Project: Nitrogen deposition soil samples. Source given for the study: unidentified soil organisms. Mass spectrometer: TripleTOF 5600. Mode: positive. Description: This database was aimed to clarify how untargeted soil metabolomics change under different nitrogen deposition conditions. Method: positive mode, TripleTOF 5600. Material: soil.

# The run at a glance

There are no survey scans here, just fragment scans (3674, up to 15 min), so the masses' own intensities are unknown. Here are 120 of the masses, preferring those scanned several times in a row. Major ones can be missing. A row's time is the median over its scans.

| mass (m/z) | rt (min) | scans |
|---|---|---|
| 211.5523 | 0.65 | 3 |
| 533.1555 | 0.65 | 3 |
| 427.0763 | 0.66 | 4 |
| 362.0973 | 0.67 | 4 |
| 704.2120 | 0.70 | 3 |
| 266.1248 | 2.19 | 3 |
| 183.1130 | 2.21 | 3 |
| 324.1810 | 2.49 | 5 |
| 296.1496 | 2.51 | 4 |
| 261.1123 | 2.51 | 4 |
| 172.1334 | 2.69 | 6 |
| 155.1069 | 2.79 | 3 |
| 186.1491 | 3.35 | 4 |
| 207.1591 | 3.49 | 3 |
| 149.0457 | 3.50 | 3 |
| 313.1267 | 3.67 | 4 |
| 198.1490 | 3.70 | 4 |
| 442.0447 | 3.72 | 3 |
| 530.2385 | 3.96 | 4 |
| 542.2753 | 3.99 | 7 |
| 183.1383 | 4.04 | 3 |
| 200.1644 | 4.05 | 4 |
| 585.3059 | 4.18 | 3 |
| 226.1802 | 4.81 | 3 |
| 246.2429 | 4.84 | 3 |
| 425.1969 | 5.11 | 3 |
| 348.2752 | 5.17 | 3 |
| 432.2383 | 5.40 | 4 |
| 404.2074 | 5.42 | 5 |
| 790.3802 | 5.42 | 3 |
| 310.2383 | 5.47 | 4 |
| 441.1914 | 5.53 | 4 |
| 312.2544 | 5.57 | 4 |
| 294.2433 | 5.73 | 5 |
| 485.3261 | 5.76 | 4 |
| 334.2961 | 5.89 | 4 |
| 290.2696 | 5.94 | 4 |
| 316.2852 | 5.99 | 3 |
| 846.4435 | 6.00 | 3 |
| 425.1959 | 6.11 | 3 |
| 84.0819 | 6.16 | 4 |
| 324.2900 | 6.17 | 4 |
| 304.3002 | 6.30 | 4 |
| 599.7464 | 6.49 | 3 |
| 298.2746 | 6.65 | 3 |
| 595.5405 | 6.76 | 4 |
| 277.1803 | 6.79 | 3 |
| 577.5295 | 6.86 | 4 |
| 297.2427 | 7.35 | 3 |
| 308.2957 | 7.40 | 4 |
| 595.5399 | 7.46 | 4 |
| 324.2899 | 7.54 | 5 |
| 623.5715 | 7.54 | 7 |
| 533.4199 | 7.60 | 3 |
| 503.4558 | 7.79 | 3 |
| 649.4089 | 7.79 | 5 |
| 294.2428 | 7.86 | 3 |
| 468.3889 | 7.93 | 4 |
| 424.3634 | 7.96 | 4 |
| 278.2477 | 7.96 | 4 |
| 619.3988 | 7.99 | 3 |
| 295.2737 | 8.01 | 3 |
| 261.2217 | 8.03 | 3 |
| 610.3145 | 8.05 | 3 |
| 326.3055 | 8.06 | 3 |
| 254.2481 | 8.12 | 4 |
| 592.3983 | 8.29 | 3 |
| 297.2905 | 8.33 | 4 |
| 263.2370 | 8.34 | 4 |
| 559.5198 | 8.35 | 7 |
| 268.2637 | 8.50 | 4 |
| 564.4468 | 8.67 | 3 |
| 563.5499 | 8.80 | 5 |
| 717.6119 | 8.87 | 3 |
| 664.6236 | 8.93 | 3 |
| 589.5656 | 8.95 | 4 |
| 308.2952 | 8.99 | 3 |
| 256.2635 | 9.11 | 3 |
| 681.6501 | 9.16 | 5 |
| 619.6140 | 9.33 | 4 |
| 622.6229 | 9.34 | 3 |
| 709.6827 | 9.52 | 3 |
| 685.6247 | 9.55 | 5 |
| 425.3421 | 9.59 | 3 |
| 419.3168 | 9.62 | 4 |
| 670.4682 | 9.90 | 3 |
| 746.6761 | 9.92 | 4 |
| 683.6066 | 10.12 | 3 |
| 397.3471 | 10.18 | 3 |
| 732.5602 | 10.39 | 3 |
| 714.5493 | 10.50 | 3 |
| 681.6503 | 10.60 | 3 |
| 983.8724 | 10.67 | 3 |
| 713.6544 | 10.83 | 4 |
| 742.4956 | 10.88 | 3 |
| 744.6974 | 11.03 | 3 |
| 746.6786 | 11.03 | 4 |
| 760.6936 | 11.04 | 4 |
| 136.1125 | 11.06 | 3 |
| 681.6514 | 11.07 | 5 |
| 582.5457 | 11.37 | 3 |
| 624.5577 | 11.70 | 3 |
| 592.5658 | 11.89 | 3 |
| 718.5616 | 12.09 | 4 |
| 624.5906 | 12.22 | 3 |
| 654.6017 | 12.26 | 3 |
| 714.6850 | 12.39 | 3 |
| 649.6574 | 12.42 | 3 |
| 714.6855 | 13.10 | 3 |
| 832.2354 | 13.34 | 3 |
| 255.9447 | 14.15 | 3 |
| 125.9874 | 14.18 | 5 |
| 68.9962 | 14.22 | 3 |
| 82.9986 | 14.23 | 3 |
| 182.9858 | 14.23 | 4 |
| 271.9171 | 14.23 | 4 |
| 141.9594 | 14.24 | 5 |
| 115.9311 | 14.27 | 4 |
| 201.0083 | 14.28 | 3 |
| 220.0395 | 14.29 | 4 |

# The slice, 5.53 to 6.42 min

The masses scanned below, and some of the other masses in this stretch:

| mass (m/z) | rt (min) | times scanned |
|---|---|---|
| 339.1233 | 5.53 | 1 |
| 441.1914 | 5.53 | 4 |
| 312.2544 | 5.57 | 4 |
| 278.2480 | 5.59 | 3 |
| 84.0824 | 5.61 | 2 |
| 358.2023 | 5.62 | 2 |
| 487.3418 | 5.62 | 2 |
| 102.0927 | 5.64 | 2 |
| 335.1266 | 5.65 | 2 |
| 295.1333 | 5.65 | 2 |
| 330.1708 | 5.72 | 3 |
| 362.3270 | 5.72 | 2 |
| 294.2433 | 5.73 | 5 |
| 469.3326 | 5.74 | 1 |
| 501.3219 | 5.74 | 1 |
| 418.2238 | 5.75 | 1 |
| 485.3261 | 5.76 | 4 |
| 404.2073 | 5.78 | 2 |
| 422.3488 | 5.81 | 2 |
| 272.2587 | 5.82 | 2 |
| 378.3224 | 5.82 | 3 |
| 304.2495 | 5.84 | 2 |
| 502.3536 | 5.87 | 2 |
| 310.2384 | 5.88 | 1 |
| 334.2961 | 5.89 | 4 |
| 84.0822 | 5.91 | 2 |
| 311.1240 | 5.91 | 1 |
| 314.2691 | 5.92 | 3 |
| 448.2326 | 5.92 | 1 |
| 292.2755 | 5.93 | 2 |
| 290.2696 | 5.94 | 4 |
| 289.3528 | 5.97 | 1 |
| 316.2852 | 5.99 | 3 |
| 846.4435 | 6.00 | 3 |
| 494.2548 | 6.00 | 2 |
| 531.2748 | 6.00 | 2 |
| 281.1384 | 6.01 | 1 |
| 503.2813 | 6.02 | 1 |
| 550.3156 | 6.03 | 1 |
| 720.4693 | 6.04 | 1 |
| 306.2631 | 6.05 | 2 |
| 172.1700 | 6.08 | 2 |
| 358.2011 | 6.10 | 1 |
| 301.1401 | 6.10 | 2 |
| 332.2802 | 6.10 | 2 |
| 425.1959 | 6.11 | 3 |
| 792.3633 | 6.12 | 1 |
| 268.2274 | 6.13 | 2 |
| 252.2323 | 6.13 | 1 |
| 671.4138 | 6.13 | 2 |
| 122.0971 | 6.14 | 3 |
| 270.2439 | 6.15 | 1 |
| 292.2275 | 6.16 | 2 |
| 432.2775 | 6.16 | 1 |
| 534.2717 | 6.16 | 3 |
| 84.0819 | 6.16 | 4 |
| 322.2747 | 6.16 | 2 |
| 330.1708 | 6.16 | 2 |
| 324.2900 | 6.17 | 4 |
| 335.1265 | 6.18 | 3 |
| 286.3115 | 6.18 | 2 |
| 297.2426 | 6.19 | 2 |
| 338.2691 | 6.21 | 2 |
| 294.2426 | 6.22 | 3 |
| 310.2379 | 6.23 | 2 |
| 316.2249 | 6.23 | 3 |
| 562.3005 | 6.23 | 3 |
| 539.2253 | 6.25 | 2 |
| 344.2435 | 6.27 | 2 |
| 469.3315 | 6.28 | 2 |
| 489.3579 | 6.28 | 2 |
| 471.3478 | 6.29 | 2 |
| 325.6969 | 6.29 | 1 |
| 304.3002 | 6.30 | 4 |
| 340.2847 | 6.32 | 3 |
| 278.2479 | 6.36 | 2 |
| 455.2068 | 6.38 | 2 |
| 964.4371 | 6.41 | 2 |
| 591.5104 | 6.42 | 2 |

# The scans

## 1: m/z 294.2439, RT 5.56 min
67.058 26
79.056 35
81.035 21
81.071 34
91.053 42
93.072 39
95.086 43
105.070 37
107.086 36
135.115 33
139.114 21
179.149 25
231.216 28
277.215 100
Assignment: The ion is C18H32NO2+.
Assigned peaks:
m/z 81.035 C5H5O+
m/z 81.071 C6H9+
m/z 93.072 C7H9+
m/z 95.086 C7H11+
m/z 105.070 C8H9+
m/z 107.086 C8H11+
m/z 277.215 C18H29O2+

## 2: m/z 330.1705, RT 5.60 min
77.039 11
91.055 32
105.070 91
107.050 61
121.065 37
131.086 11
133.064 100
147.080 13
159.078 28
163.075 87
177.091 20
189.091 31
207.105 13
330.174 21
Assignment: [M+NH4]+ of C19H20O4; a weak lead is c1cc(OCC2CO2)ccc1Cc1ccc(OCC2CO2)cc1 or something close to it. Class: Benzene and substituted derivatives.
Ranked candidates for C19H20O4 [M+NH4]+:
0.30 c1cc(OCC2CO2)ccc1Cc1ccc(OCC2CO2)cc1
0.12 c1ccc(OCC2CO2)c(Cc2ccccc2OCC2CO2)c1
0.07 c1ccc(OCC2CO2)c(Cc2ccc(OCC3CO3)cc2)c1
0.51 something else
Assigned peaks:
m/z 77.039 C6H5+
m/z 91.055 C7H7+
m/z 105.070 C8H9+
m/z 107.050 C7H7O+
m/z 121.065 C8H9O+
m/z 131.086 C10H11+
m/z 133.064 C9H9O+
m/z 147.080 C10H11O+
m/z 163.075 C10H11O2+
m/z 177.091 C11H13O2+
m/z 189.091 C12H13O2+
m/z 330.174 C19H24NO4+ precursor

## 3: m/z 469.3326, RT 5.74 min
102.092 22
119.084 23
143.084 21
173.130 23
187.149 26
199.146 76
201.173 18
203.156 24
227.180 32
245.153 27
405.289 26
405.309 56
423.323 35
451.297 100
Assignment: The ion is C30H45O4+. This ion alone may not settle the call.

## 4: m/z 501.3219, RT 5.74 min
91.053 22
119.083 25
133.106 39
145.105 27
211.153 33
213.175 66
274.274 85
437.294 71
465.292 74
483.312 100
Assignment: Ion formula probably C30H45O6+. This ion alone may not settle the call.

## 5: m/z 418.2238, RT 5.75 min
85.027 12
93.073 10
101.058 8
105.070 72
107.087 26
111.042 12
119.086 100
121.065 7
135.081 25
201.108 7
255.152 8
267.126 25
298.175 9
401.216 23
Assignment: The ion is C23H32NO6+.
Assigned peaks:
m/z 105.070 C8H9+
m/z 107.087 C8H11+
m/z 119.086 C9H11+
m/z 121.065 C8H9O+
m/z 135.081 C9H11O+

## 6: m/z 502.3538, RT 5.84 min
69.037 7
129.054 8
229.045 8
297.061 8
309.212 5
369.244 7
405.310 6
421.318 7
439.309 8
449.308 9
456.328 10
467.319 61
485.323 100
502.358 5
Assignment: Likely formula C30H44O5 ([M+NH4]+, ion C30H48NO5+).
Assigned peaks:
m/z 129.054 C6H9O3+
m/z 369.244 C24H33O3+
m/z 449.308 C30H41O3+
m/z 467.319 C30H43O4+
m/z 485.323 C30H45O5+
m/z 502.358 C30H48NO5+ precursor

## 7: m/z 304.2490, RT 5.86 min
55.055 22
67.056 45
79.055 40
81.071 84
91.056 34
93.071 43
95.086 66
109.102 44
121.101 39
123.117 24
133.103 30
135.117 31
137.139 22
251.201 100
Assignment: Likely formula C16H30O4 ([M+NH4]+, ion C16H34NO4+).
Assigned peaks:
m/z 55.055 C4H7+
m/z 79.055 C6H7+
m/z 81.071 C6H9+
m/z 91.056 C7H7+
m/z 93.071 C7H9+
m/z 95.086 C7H11+
m/z 109.102 C8H13+
m/z 121.101 C9H13+
m/z 123.117 C9H15+
m/z 133.103 C10H13+
m/z 135.117 C10H15+
m/z 251.201 C16H27O2+

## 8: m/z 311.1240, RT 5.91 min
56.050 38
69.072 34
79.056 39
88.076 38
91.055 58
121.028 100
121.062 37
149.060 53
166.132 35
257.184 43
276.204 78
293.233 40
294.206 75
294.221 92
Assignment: Fragments with one fitting formula: 91.055 C7H7+, 88.076 C4H10NO+, 69.072 C5H9+, 56.050 C3H6N+.

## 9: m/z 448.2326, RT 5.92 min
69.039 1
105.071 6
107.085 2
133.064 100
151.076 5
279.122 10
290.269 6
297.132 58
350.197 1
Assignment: Likely formula C24H30O7 ([M+NH4]+, ion C24H34NO7+).
Assigned peaks:
m/z 105.071 C8H9+
m/z 133.064 C9H9O+
m/z 151.076 C9H11O2+
m/z 279.122 C15H19O5+
m/z 297.132 C15H21O6+

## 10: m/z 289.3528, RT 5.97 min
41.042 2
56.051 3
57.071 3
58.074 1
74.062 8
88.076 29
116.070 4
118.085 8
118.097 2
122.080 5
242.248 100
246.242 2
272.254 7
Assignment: Fragments with one fitting formula: 88.076 C4H10NO+, 74.062 C3H8NO+.

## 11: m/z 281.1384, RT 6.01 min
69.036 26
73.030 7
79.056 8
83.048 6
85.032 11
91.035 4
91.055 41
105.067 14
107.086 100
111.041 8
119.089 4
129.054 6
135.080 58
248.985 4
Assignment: The ion is C15H21O5+.
Ranked candidates for C15H22O6 [M+H-H2O]+:
0.27 Cc1ccc(C2OC(CO)C(O)C(C(O)CO)O2)cc1C
0.09 Cc1ccc(C2OCC(O)C(C(O)C(O)CO)O2)cc1C
0.07 Cc1ccc(C2OCC(O)C(C(O)C(O)CO)O2)c(C)c1
0.57 something else
Assigned peaks:
m/z 73.030 C3H5O2+
m/z 79.056 C6H7+
m/z 91.055 C7H7+
m/z 107.086 C8H11+
m/z 129.054 C6H9O3+
m/z 135.080 C9H11O+

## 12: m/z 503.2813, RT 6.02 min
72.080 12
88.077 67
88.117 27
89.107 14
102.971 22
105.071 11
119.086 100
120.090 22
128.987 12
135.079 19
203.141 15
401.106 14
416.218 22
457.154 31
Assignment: Fragments with one fitting formula: 119.086 C9H11+, 89.107 C4H13N2+, 88.077 C4H10NO+, 72.080 C4H10N+.

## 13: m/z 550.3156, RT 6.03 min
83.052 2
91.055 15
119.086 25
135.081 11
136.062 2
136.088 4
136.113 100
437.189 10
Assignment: Fragments with one fitting formula: 136.113 C9H14N+, 119.086 C9H11+, 91.055 C7H7+.

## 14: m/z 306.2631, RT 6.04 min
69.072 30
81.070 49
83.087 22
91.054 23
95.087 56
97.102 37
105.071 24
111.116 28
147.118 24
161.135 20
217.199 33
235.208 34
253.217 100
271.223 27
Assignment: [M+NH4]+ of C16H32O4; a weak lead is 8,16-dihydroxyhexadecanoic acid, O=C(O)CCCCCCC(O)CCCCCCCCO or something close to it. Class: Fatty Acyls.
Assigned peaks:
m/z 81.070 C6H9+
m/z 83.087 C6H11+
m/z 91.054 C7H7+
m/z 95.087 C7H11+
m/z 97.102 C7H13+
m/z 105.071 C8H9+
m/z 111.116 C8H15+
m/z 147.118 C11H15+
m/z 235.208 C16H27O+
m/z 253.217 C16H29O2+

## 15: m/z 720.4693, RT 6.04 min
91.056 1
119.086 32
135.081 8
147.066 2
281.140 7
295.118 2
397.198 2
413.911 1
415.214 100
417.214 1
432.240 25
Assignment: Tentative formulas, best first: C40H66NO10+ 0.18. Fragments with one fitting formula: 119.086 C9H11+.

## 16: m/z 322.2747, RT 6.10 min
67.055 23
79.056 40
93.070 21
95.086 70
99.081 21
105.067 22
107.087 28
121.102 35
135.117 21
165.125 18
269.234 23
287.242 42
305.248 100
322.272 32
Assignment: The ion is C20H36NO2+.
Assigned peaks:
m/z 67.055 C5H7+
m/z 93.070 C7H9+
m/z 95.086 C7H11+
m/z 99.081 C6H11O+
m/z 107.087 C8H11+
m/z 121.102 C9H13+
m/z 135.117 C10H15+
m/z 305.248 C20H33O2+
m/z 322.272 C20H36NO2+ precursor

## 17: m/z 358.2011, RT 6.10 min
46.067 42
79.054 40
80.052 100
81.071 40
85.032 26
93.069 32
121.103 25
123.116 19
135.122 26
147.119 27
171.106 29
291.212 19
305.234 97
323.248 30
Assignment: Ion formula probably C21H28NO4+. A better scan would help confirm this. Some main peaks are unassigned, so the spectrum may be mixed.

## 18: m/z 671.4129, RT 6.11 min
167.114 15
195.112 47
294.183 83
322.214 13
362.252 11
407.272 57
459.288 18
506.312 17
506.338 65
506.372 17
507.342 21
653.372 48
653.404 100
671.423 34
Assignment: Likely formula C35H54N6O7 ([M+H]+, ion C35H55N6O7+). A better scan would help confirm this.
Assigned peaks:
m/z 167.114 C4H15N4O3+
m/z 195.112 C10H15N2O2+
m/z 294.183 C15H24N3O3+
m/z 322.214 C17H28N3O3+
m/z 653.404 C35H53N6O6+

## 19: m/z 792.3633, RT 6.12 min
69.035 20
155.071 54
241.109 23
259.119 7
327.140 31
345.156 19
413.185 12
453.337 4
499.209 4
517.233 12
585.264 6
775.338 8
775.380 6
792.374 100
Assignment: Ion formula probably C36H58NO18+.
Assigned peaks:
m/z 69.035 C4H5O+
m/z 155.071 C8H11O3+
m/z 241.109 C12H17O5+
m/z 259.119 C12H19O6+
m/z 327.140 C23H19O2+
m/z 345.156 C16H25O8+
m/z 453.337 C30H45O3+
m/z 517.233 C24H37O12+
m/z 585.264 C21H45O18+
m/z 775.338 C36H55O18+
m/z 792.374 C36H58NO18+ precursor

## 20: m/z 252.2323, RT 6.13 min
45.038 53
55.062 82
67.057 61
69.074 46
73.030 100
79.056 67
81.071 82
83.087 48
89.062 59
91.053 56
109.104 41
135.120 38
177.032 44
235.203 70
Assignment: The ion is C16H30NO+. A better scan would help confirm this. Some main peaks are unassigned, so the spectrum may be mixed.

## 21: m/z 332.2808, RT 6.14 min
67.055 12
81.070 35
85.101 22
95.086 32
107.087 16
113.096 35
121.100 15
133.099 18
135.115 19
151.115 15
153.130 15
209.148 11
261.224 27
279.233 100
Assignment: Likely formula C18H34O4 ([M+NH4]+, ion C18H38NO4+).
Assigned peaks:
m/z 67.055 C5H7+
m/z 81.070 C6H9+
m/z 85.101 C6H13+
m/z 95.086 C7H11+
m/z 107.087 C8H11+
m/z 113.096 C7H13O+
m/z 121.100 C9H13+
m/z 261.224 C18H29O+
m/z 279.233 C18H31O2+

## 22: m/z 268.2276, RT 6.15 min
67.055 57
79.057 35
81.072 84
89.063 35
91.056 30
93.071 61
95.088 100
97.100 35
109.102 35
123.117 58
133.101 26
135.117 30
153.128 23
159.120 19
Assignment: The ion is C16H30NO2+.

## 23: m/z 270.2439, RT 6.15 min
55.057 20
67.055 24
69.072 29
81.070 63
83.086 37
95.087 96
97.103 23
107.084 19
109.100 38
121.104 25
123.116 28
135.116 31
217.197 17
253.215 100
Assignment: The ion is C16H32NO2+.
Assigned peaks:
m/z 67.055 C5H7+
m/z 81.070 C6H9+
m/z 83.086 C6H11+
m/z 95.087 C7H11+
m/z 97.103 C7H13+
m/z 109.100 C8H13+
m/z 123.116 C9H15+
m/z 135.116 C10H15+
m/z 217.197 C16H25+
m/z 253.215 C16H29O2+

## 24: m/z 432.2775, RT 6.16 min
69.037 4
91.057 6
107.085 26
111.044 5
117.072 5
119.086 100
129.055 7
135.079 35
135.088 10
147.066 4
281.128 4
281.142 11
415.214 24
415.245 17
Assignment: Tentative formulas, best first: C22H42NO5S+ 0.31; C25H38NO5+ 0.13. Fragments with one fitting formula: 119.086 C9H11+.

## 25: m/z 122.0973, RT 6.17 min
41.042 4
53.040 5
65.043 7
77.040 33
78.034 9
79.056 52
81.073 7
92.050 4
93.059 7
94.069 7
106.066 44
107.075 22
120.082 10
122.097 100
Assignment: The ion is C8H12N+. A better scan would help confirm this.

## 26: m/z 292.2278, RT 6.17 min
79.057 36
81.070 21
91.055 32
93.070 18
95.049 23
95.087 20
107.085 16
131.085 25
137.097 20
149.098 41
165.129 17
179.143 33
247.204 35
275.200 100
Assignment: The ion is C18H30NO2+. A better scan would help confirm this.
Assigned peaks:
m/z 81.070 C6H9+
m/z 91.055 C7H7+
m/z 93.070 C7H9+
m/z 95.049 C6H7O+
m/z 95.087 C7H11+
m/z 107.085 C8H11+
m/z 131.085 C10H11+
m/z 137.097 C9H13O+
m/z 149.098 C10H13O+
m/z 165.129 C11H17O+
m/z 179.143 C12H19O+
m/z 275.200 C18H27O2+

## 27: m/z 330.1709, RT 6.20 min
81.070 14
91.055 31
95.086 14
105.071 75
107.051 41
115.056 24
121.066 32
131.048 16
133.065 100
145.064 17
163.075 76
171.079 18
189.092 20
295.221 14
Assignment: [M+NH4]+ of C19H20O4; a weak lead is c1cc(OCC2CO2)ccc1Cc1ccc(OCC2CO2)cc1 or something close to it. Class: Benzene and substituted derivatives.
Ranked candidates for C19H20O4 [M+NH4]+:
0.30 c1cc(OCC2CO2)ccc1Cc1ccc(OCC2CO2)cc1
0.12 c1ccc(OCC2CO2)c(Cc2ccccc2OCC2CO2)c1
0.07 c1ccc(OCC2CO2)c(Cc2ccc(OCC3CO3)cc2)c1
0.51 something else
Assigned peaks:
m/z 81.070 C6H9+
m/z 91.055 C7H7+
m/z 95.086 C7H11+
m/z 105.071 C8H9+
m/z 107.051 C7H7O+
m/z 115.056 C9H7+
m/z 121.066 C8H9O+
m/z 133.065 C9H9O+
m/z 145.064 C10H9O+
m/z 163.075 C10H11O2+
m/z 189.092 C12H13O2+

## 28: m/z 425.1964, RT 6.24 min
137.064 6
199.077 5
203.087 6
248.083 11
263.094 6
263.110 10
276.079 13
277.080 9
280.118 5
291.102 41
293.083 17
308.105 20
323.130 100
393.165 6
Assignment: The ion is C25H29O6+.
Assigned peaks:
m/z 199.077 C13H11O2+
m/z 203.087 C16H11+
m/z 263.094 C14H15O5+
m/z 263.110 C18H15O2+
m/z 291.102 C19H15O3+
m/z 293.083 C18H13O4+
m/z 323.130 C20H19O4+

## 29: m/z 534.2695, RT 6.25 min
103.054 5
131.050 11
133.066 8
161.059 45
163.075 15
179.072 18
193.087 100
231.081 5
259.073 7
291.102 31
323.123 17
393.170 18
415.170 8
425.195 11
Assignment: Likely formula C28H36O9 ([M+NH4]+, ion C28H40NO9+). Class: Phenols.
Assigned peaks:
m/z 103.054 C8H7+
m/z 131.050 C9H7O+
m/z 133.066 C9H9O+
m/z 161.059 C10H9O2+
m/z 163.075 C10H11O2+
m/z 179.072 C10H11O3+
m/z 193.087 C11H13O3+
m/z 231.081 C17H11O+
m/z 291.102 C19H15O3+
m/z 425.195 C25H29O6+

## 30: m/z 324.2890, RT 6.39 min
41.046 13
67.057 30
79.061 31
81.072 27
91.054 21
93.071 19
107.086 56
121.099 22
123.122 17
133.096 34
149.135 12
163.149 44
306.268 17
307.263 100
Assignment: The ion is C20H38NO2+.
Assigned peaks:
m/z 91.054 C7H7+
m/z 93.071 C7H9+
m/z 107.086 C8H11+
m/z 163.149 C12H19+
m/z 307.263 C20H35O2+

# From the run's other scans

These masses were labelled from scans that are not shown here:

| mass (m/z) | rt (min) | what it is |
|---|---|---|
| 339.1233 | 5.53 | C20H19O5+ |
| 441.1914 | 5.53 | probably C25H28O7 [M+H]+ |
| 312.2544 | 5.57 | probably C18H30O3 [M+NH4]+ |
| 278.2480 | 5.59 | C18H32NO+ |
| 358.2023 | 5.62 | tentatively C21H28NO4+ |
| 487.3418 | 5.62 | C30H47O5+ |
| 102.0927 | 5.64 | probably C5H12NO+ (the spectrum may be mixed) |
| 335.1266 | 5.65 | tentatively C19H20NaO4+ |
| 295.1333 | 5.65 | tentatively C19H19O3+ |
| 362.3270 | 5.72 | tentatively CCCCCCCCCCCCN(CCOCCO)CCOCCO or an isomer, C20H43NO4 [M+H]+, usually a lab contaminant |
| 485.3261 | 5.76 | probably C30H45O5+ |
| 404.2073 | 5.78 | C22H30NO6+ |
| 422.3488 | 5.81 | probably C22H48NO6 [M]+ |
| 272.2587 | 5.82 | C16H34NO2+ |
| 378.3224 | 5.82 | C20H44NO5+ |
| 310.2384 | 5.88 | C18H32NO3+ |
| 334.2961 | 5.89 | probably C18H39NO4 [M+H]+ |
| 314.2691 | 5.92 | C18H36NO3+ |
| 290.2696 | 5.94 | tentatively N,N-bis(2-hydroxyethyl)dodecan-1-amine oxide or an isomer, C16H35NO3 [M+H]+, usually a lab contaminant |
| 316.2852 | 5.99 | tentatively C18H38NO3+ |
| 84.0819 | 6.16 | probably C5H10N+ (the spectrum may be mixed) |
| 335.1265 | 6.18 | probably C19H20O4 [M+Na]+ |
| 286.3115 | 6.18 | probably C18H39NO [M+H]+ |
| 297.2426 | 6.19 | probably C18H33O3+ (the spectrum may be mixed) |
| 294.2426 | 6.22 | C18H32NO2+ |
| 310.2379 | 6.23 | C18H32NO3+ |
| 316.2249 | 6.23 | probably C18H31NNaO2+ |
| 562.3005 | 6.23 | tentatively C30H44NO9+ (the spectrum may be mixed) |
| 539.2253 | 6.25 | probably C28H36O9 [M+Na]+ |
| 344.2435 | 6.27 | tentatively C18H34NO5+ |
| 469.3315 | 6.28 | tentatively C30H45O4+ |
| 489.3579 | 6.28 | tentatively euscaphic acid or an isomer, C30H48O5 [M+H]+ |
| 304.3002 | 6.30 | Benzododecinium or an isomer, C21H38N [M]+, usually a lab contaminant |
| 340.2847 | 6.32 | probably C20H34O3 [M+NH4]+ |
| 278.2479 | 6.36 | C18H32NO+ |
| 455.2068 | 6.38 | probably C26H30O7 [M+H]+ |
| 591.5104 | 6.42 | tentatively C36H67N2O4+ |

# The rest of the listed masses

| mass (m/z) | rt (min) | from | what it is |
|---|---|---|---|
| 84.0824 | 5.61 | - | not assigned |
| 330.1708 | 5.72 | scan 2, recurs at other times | tentatively c1cc(OCC2CO2)ccc1Cc1ccc(OCC2CO2)cc1 or an isomer, C19H20O4 [M+NH4]+, usually a lab contaminant (perhaps background, or a peak's tail) |
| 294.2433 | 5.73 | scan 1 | C18H32NO2+ |
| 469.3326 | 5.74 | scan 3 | probably C30H45O4+ |
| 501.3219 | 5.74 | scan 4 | tentatively C30H45O6+ |
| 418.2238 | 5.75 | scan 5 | C23H32NO6+ |
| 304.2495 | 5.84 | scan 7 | probably C16H30O4 [M+NH4]+ |
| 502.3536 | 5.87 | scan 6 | probably C30H44O5 [M+NH4]+ |
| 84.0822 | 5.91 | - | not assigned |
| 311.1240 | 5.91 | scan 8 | not assigned |
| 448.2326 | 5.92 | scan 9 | probably C24H30O7 [M+NH4]+ |
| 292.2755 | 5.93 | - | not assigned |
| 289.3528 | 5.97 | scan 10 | not assigned |
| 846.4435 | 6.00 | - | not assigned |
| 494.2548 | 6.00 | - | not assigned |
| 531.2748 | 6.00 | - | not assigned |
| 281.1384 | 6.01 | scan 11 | C15H21O5+ |
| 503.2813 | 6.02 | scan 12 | not assigned |
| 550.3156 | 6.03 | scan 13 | not assigned |
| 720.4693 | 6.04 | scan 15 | not assigned |
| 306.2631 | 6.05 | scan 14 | tentatively 8,16-dihydroxyhexadecanoic acid or an isomer, C16H32O4 [M+NH4]+ |
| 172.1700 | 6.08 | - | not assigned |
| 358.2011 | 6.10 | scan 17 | tentatively C21H28NO4+ (the spectrum may be mixed) |
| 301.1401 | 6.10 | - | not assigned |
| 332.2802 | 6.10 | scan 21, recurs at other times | probably C18H34O4 [M+NH4]+ (perhaps background, or a peak's tail) |
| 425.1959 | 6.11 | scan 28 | C25H29O6+ |
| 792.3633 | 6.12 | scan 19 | tentatively C36H58NO18+ |
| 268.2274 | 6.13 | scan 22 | probably C16H30NO2+ |
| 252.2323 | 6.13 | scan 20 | probably C16H30NO+ (the spectrum may be mixed) |
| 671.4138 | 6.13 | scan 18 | probably C35H54N6O7 [M+H]+ |
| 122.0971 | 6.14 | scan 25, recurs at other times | probably C8H12N+ (perhaps background, or a peak's tail) |
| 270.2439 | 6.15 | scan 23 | C16H32NO2+ |
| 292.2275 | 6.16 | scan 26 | probably C18H30NO2+ |
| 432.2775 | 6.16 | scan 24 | not assigned |
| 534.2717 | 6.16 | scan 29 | probably C28H36O9 [M+NH4]+ |
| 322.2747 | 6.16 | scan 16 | C20H36NO2+ |
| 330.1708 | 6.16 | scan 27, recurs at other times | tentatively c1cc(OCC2CO2)ccc1Cc1ccc(OCC2CO2)cc1 or an isomer, C19H20O4 [M+NH4]+, usually a lab contaminant (perhaps background, or a peak's tail) |
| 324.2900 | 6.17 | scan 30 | C20H38NO2+ |
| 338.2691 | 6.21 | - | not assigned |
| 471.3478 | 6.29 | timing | probably [M+H-H2O]+ of the molecule that gives 489.3579 (tentatively euscaphic acid or an isomer) |
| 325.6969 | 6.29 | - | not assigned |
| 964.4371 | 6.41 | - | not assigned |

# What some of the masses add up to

- At 6.28 min, 2 masses probably come from one molecule, tentatively euscaphic acid or an isomer (C30H48O5): 489.3579 [M+H]+ and 471.3478 [M+H-H2O]+.